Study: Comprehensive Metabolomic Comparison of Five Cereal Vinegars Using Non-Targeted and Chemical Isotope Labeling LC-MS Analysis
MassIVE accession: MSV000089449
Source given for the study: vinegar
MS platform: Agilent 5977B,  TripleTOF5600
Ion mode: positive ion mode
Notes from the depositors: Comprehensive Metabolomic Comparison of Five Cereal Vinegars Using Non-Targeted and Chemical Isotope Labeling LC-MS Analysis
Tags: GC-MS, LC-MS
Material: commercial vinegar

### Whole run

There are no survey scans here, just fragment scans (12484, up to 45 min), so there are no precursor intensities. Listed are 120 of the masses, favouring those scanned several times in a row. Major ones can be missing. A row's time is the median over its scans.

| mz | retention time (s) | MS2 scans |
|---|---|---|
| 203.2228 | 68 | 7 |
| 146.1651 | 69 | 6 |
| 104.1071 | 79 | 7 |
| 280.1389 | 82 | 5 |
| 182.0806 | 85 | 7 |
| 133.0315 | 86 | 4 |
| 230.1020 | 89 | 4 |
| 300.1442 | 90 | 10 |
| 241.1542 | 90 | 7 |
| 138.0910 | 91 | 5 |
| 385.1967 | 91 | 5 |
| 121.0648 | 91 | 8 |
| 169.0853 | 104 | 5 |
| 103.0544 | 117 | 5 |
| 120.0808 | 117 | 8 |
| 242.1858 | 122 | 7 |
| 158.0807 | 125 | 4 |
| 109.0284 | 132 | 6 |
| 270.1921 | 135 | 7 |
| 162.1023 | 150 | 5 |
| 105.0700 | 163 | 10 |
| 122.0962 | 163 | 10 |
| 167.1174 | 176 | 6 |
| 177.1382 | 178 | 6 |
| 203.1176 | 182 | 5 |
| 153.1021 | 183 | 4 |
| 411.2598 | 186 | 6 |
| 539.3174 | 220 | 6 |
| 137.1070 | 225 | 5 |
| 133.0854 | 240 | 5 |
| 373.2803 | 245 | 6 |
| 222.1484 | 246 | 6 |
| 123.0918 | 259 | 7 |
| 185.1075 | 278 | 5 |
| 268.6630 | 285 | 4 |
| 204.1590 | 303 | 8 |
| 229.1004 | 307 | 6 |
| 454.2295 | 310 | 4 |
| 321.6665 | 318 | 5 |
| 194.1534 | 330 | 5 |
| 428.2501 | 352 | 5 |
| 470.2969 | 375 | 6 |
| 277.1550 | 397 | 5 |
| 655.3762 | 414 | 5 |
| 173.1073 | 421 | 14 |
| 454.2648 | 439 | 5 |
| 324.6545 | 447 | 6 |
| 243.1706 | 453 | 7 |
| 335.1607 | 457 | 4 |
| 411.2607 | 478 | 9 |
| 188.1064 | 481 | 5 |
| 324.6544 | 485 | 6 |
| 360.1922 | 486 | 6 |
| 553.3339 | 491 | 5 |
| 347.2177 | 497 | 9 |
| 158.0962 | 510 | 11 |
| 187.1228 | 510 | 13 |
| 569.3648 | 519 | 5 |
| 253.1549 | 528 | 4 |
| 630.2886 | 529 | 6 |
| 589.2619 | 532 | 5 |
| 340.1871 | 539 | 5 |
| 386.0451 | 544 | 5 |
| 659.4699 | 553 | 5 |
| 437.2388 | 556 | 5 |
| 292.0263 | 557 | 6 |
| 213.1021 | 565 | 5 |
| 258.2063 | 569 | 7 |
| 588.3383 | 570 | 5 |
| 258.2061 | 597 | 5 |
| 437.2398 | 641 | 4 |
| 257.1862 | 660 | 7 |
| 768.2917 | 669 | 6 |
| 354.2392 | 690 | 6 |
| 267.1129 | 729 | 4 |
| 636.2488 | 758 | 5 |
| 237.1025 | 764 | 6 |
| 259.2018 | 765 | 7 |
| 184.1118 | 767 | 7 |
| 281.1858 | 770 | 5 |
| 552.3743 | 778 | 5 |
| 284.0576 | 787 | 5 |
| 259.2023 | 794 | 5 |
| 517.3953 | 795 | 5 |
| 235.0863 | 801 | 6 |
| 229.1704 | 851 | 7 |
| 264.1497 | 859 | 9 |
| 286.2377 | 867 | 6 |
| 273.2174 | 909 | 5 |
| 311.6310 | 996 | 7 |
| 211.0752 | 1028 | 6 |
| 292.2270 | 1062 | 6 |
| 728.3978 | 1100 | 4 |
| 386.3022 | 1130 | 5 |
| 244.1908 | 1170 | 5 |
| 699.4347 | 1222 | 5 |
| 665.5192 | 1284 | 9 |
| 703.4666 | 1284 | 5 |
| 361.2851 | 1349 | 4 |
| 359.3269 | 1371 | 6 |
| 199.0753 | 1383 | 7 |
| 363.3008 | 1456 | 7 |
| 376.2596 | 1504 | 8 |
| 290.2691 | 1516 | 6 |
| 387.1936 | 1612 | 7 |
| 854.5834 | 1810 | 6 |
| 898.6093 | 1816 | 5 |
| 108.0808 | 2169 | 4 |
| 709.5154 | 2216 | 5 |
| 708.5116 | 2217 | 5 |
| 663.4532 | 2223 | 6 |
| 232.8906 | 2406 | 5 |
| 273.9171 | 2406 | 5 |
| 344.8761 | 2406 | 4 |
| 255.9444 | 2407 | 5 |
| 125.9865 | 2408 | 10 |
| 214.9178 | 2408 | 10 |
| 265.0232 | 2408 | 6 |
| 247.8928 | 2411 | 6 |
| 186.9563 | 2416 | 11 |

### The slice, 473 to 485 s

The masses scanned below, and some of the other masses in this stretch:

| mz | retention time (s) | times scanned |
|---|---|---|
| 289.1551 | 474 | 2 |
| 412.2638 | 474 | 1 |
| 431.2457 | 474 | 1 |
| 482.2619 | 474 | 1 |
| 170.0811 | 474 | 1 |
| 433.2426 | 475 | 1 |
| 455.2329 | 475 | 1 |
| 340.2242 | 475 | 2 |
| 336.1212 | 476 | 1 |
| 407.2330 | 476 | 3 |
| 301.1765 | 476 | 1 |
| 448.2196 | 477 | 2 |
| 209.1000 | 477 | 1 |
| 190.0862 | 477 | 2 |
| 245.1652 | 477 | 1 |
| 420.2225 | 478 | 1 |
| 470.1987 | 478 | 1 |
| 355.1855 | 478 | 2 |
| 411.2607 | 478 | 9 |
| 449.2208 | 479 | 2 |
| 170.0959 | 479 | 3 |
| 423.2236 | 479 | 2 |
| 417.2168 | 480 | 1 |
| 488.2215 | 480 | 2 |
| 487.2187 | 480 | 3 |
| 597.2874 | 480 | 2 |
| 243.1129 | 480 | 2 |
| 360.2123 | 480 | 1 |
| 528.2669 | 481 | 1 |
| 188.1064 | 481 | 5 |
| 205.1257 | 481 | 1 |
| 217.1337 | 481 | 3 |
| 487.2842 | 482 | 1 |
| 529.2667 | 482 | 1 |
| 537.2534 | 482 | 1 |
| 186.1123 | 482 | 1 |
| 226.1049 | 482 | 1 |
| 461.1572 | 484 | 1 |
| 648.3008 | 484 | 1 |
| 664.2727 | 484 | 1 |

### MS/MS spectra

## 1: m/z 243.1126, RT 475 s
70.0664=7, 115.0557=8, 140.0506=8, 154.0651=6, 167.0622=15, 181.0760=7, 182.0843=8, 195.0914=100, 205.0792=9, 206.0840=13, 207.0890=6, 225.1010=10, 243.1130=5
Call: Ion C14H15N2O2+, likely [M+H]+ of C14H14N2O2; structure open. Class: Harmala alkaloids.
Structure candidates for C14H14N2O2 [M+H]+, most likely first:
Fusarindole C, OCCC(O)c1nccc2c1[nH]c1ccccc12, p=0.49
Cordysinin E, OCC(O)Cc1nccc2c1[nH]c1ccccc12, p=0.06
other, p=0.45
Annotated peaks:
70.0664: C4H8N+ loss of C10H7NO2
140.0506: C10H6N+ loss of C4H9NO2
154.0651: C11H8N+ loss of C3H7NO2
181.0760: C12H9N2+ loss of C2H6O2
195.0914: C13H11N2+ loss of CH4O2
206.0840: C14H10N2+•
225.1010: C14H13N2O+ loss of H2O
243.1130: precursor

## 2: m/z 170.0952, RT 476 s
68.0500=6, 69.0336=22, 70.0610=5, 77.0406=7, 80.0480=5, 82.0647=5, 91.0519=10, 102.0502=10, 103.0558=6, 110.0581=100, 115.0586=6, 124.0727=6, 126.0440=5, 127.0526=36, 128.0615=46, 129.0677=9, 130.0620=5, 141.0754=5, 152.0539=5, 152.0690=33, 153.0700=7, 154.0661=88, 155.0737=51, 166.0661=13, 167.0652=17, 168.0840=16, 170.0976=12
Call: Best ion formula, uncertain: C12H12N+. Much of the strong signal is not assigned to this ion.

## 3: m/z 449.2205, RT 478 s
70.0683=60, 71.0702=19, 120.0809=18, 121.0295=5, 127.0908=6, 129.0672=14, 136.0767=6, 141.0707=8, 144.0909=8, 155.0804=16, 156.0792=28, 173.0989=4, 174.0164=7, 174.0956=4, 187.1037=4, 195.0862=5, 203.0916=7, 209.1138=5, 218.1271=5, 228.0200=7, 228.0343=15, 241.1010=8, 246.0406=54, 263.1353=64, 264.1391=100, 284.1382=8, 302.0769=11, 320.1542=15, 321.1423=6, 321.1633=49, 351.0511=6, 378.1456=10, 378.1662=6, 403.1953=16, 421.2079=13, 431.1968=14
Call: Ion C21H30N5O6+, likely [M+H]+ of C21H29N5O6; structure open. The selected precursor is its M+1 isotope peak.

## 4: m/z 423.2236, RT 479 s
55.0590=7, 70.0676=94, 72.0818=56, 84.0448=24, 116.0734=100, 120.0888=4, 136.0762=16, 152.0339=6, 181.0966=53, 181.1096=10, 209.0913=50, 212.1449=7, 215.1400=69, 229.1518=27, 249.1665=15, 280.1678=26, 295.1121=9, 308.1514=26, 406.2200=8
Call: Ion C20H31N4O6+, likely [M+H]+ of C20H30N4O6; structure open. Class: Polypeptides.
Structure candidates, most likely first:
CC(C)C(NC(=O)C1CCCN1C(=O)C1CCC(=O)N1)C(=O)N1CCCC1C(=O)O as [M+H]+ (in silico), p=0.16
CC(C)C(NC(=O)C1CCCN1C(=O)C(N)CCC(=O)O)C(=O)N1CCCC1C(=O)O as [M+H-H2O]+ (in silico), p=0.03
other, p=0.81
Annotated peaks:
72.0818: C4H10N+
84.0448: C4H6NO+
136.0762: C8H10NO+
152.0339: C7H6NO3+
181.0966: C9H13N2O2+
209.0913: C10H13N2O3+
212.1449: C15H18N+
215.1400: C10H19N2O3+

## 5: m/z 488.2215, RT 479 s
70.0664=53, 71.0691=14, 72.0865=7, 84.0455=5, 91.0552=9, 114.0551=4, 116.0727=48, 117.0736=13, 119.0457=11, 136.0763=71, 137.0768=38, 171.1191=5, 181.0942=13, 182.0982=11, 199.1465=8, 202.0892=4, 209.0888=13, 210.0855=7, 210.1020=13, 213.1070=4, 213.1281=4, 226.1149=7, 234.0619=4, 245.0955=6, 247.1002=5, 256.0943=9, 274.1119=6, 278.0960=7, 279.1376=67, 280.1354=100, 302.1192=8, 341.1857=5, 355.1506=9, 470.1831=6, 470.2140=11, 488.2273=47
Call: Ion C24H31N4O7+, likely [M+H]+ of C24H30N4O7; structure open. The selected precursor is its M+1 isotope peak.

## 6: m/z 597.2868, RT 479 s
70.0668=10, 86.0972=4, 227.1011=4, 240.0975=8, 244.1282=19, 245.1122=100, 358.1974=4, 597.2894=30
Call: Ion C26H41N6O10+, likely [M+H]+ of C26H40N6O10; structure open.
Structure candidates for C26H40N6O10 [M+H]+, most likely first:
CCC(C)C(NC(=O)C(CCC(N)=O)NC(=O)C1CCC(=O)N1)C(=O)N1CCCC1C(=O)NC(CCC(=O)O)C(=O)O (in silico), p=0.15
other, p=0.85
Annotated peaks:
86.0972: C5H12N+
240.0975: C10H14N3O4+
244.1282: C10H18N3O4+
245.1122: C10H17N2O5+
358.1974: C16H28N3O6+
597.2894: precursor

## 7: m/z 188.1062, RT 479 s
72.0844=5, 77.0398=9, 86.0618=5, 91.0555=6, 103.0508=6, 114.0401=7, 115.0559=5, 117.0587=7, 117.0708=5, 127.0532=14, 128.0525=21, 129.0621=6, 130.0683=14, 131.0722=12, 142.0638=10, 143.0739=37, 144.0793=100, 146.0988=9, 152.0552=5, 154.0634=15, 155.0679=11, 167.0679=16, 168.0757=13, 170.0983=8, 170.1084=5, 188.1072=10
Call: Best ion formula, uncertain: C12H14NO+. The call may need more than this one scan.

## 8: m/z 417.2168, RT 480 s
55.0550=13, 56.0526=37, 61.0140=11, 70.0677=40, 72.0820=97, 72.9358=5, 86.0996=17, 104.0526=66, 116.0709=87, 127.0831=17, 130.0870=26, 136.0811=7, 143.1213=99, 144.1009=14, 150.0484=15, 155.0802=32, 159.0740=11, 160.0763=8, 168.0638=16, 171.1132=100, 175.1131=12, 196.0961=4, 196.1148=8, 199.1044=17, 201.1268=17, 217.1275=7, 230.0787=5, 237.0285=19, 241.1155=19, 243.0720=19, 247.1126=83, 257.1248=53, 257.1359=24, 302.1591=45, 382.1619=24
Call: Best ion formula, uncertain: C18H33N4O5S+.
Annotated peaks:
55.0550: C4H7+
104.0526: C4H10NS+
116.0709: C5H10NO2+
130.0870: C6H12NO2+
160.0763: C10H10NO+
168.0638: C6H8N4O2+•
171.1132: C8H15N2O2+
175.1131: C12H15O+
196.0961: C10H14NO3+
196.1148: C11H18NS+
199.1044: C4H15N4O5+
201.1268: C14H17O+
230.0787: C8H12N3O5+ loss of C10H21NS
237.0285: C5H9N4O5S+ loss of C13H24
243.0720: C8H11N4O5+ loss of C10H22S
247.1126: C10H19N2O3S+ loss of C8H14N2O2
257.1248: C10H17N4O4+ loss of C8H16OS
302.1591: C12H22N4O5+•

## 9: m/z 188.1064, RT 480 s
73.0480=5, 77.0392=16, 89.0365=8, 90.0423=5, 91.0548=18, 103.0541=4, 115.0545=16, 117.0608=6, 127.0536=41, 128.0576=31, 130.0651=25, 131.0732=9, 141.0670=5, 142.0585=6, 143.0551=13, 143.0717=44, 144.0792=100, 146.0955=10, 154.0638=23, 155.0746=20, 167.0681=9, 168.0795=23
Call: Small ions: 130.0651 C9H8N+, 115.0545 C9H7+, 91.0548 C7H7+, 77.0392 C6H5+. Commonly read as 130.0651 (indole methylene), 91.0548 (benzyl or tropylium), though other structures fit. No confident formula. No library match.

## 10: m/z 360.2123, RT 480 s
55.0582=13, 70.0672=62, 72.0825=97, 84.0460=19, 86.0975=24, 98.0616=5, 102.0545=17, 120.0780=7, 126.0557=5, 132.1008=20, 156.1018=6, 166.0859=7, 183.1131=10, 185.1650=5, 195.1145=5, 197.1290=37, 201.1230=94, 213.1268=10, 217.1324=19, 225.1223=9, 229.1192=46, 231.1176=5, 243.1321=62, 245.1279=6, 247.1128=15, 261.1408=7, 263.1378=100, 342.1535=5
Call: Ion C16H30N3O6+, likely [M+H]+ of C16H29N3O6; structure open. This scan alone may not settle the call.
Structure candidates for C16H29N3O6 [M+H]+, most likely first:
Val-Glu-Ile, CCC(C)C(NC(=O)C(CCC(=O)O)NC(=O)C(N)C(C)C)C(=O)O, p=0.05
Val-Glu-Leu, CC(C)CC(NC(=O)C(CCC(=O)O)NC(=O)C(N)C(C)C)C(=O)O, p=0.05
other, p=0.90
Annotated peaks:
86.0975: C5H12N+
102.0545: C4H8NO2+
126.0557: C6H8NO2+
132.1008: C6H14NO2+
156.1018: C8H14NO2+
166.0859: C9H12NO2+ loss of C7H18N2O4
183.1131: C9H15N2O2+ loss of C7H15NO4
185.1650: C10H21N2O+ loss of C6H9NO5
197.1290: C10H17N2O2+ loss of C6H13NO4
201.1230: C9H17N2O3+ loss of C7H13NO3
213.1268: C15H17O+
217.1324: C13H17N2O+
225.1223: C11H17N2O3+ loss of C5H13NO3
229.1192: C10H17N2O4+ loss of C6H13NO2
245.1279: C14H17N2O2+
263.1378: C14H19N2O3+

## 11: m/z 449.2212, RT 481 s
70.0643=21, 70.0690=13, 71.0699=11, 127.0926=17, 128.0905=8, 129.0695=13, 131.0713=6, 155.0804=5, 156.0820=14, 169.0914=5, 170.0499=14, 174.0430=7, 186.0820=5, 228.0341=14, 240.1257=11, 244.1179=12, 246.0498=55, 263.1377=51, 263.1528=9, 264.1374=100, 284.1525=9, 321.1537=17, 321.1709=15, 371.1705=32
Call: Ion C21H30N5O6+, likely [M+H]+ of C21H29N5O6; structure open. Class: Polypeptides. The selected precursor is its M+1 isotope peak.

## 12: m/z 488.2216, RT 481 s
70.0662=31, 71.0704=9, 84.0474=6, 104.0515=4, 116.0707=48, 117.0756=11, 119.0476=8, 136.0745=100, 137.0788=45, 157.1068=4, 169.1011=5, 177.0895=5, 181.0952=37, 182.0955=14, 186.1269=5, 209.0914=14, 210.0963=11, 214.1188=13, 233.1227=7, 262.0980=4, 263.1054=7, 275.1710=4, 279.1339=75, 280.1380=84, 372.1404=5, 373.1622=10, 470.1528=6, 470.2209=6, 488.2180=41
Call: Ion C24H31N4O7+, likely [M+H]+ of C24H30N4O7; structure open. The selected precursor is its M+1 isotope peak.

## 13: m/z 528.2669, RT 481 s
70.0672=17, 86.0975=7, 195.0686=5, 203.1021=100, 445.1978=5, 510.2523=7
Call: Small ions: 86.0975 C5H12N+. Formula candidates: C26H39N3NaO7+ 0.12. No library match.

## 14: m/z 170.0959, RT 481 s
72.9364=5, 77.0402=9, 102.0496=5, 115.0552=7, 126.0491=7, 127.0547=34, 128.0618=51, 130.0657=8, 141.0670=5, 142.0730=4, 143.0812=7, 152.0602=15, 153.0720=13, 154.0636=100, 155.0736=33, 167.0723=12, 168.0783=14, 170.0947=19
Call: The ion is C12H12N+. Possibly formed in the source.

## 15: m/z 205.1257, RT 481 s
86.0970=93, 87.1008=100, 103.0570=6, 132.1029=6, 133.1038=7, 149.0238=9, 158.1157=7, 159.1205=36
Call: The ion is C9H18NO4+. The selected precursor is its M+1 isotope peak.

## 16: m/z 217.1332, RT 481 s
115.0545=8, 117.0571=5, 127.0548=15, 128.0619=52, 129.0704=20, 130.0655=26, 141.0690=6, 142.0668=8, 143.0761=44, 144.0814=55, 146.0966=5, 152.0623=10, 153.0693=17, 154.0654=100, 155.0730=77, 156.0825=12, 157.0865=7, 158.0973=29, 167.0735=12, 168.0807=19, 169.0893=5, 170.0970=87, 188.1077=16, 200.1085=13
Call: The ion is C13H17N2O+. Possibly formed in the source.
Annotated peaks:
115.0545: C9H7+ loss of C4H10N2O
127.0548: C10H7+ loss of C3H10N2O
128.0619: C10H8+•
129.0704: C10H9+ loss of C3H8N2O
130.0655: C9H8N+ loss of C4H9NO
141.0690: C11H9+ loss of C2H8N2O
144.0814: C10H10N+ loss of C3H7NO
146.0966: C10H12N+ loss of C3H5NO
153.0693: C12H9+
154.0654: C11H8N+
155.0730: C11H9N+•
158.0973: C11H12N+ loss of C2H5NO
167.0735: C12H9N+•
168.0807: C12H10N+
170.0970: C12H12N+ loss of CH5NO
188.1077: C12H14NO+ loss of CH3N
200.1085: C13H14NO+ loss of NH3

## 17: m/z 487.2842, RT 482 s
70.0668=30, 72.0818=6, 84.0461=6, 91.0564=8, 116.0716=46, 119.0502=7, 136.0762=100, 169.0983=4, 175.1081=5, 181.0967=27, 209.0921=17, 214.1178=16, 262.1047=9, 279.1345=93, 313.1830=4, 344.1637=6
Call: Small ions: 116.0716 C5H10NO2+, 72.0818 C4H10N+. No confident formula. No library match.

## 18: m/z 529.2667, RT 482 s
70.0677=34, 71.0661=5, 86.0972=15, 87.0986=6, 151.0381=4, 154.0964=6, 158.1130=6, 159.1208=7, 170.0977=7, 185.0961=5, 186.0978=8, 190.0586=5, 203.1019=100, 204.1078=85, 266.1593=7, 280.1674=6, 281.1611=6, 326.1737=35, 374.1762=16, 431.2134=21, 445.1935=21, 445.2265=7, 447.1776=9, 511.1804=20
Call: Small ions: 170.0977 C12H12N+, 86.0972 C5H12N+. Commonly read as 86.0972 (leucine or isoleucine immonium), though other structures fit. No confident formula. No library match.

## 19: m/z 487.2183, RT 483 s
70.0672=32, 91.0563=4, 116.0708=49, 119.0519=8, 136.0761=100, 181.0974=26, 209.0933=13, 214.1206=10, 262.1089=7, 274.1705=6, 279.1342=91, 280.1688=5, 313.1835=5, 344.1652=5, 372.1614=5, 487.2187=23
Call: Ion C24H31N4O7+, likely [M+H]+ of C24H30N4O7; structure open. Class: Polypeptides.
Structure candidates for C24H30N4O7 [M+H]+, most likely first:
O=C1CCC(C(=O)N2CCCC2C(=O)NC(Cc2ccc(O)cc2)C(=O)N2CCCC2C(=O)O)N1 (in silico), p=0.14
other, p=0.86
Annotated peaks:
116.0708: C5H10NO2+
136.0761: C8H10NO+
181.0974: C9H13N2O2+
209.0933: C10H13N2O3+
262.1089: C14H16NO4+
279.1342: C14H19N2O4+
280.1688: C19H22NO+
344.1652: C23H22NO2+
487.2187: precursor

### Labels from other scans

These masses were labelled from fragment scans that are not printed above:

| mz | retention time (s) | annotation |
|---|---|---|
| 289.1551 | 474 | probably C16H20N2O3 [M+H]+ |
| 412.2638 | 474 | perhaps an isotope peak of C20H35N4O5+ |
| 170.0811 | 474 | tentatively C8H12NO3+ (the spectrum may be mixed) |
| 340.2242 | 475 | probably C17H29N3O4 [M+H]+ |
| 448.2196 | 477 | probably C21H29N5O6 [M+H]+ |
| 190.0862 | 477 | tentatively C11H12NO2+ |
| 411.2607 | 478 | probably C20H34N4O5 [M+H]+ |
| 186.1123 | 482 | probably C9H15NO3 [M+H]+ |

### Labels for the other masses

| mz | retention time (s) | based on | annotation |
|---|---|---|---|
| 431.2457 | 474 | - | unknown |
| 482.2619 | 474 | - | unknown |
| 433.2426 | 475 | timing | probably [M+Na]+ of the molecule that gives 411.2607 (C20H34N4O5) |
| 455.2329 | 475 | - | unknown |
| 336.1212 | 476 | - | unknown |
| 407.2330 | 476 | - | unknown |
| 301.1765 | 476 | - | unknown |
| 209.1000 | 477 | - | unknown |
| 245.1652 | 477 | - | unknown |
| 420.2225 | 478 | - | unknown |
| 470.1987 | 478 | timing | probably [M+Na]+ of the molecule that gives 448.2196 (C21H29N5O6) |
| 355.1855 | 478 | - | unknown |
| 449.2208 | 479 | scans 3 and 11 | perhaps an isotope peak of C21H30N5O6+ |
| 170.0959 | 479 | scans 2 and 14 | tentatively C12H12N+ (the spectrum may be mixed) |
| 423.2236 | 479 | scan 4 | probably C20H30N4O6 [M+H]+ |
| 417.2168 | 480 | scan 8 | tentatively C18H33N4O5S+ |
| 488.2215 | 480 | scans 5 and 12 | perhaps an isotope peak of C24H31N4O7+ |
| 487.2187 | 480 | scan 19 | probably C24H30N4O7 [M+H]+ |
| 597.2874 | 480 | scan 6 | probably C26H40N6O10 [M+H]+ |
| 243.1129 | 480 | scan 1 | probably C14H14N2O2 [M+H]+ |
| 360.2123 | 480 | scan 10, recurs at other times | probably C16H29N3O6 [M+H]+ (perhaps background, or a peak's tail) |
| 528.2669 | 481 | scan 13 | unknown |
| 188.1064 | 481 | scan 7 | tentatively C12H14NO+ |
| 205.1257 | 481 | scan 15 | perhaps an isotope peak of C9H18NO4+ |
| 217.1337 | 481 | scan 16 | C13H17N2O+ |
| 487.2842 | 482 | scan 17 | unknown |
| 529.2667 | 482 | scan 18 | unknown |
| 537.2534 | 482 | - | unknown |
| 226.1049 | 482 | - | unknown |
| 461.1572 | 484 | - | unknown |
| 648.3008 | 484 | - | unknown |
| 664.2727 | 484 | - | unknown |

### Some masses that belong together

- At 477 s, 2 masses probably come from one molecule, C21H29N5O6: 448.2196 [M+H]+ and 470.1987 [M+Na]+.
- At 478 s, 2 masses probably come from one molecule, C20H34N4O5: 411.2607 [M+H]+ and 433.2426 [M+Na]+.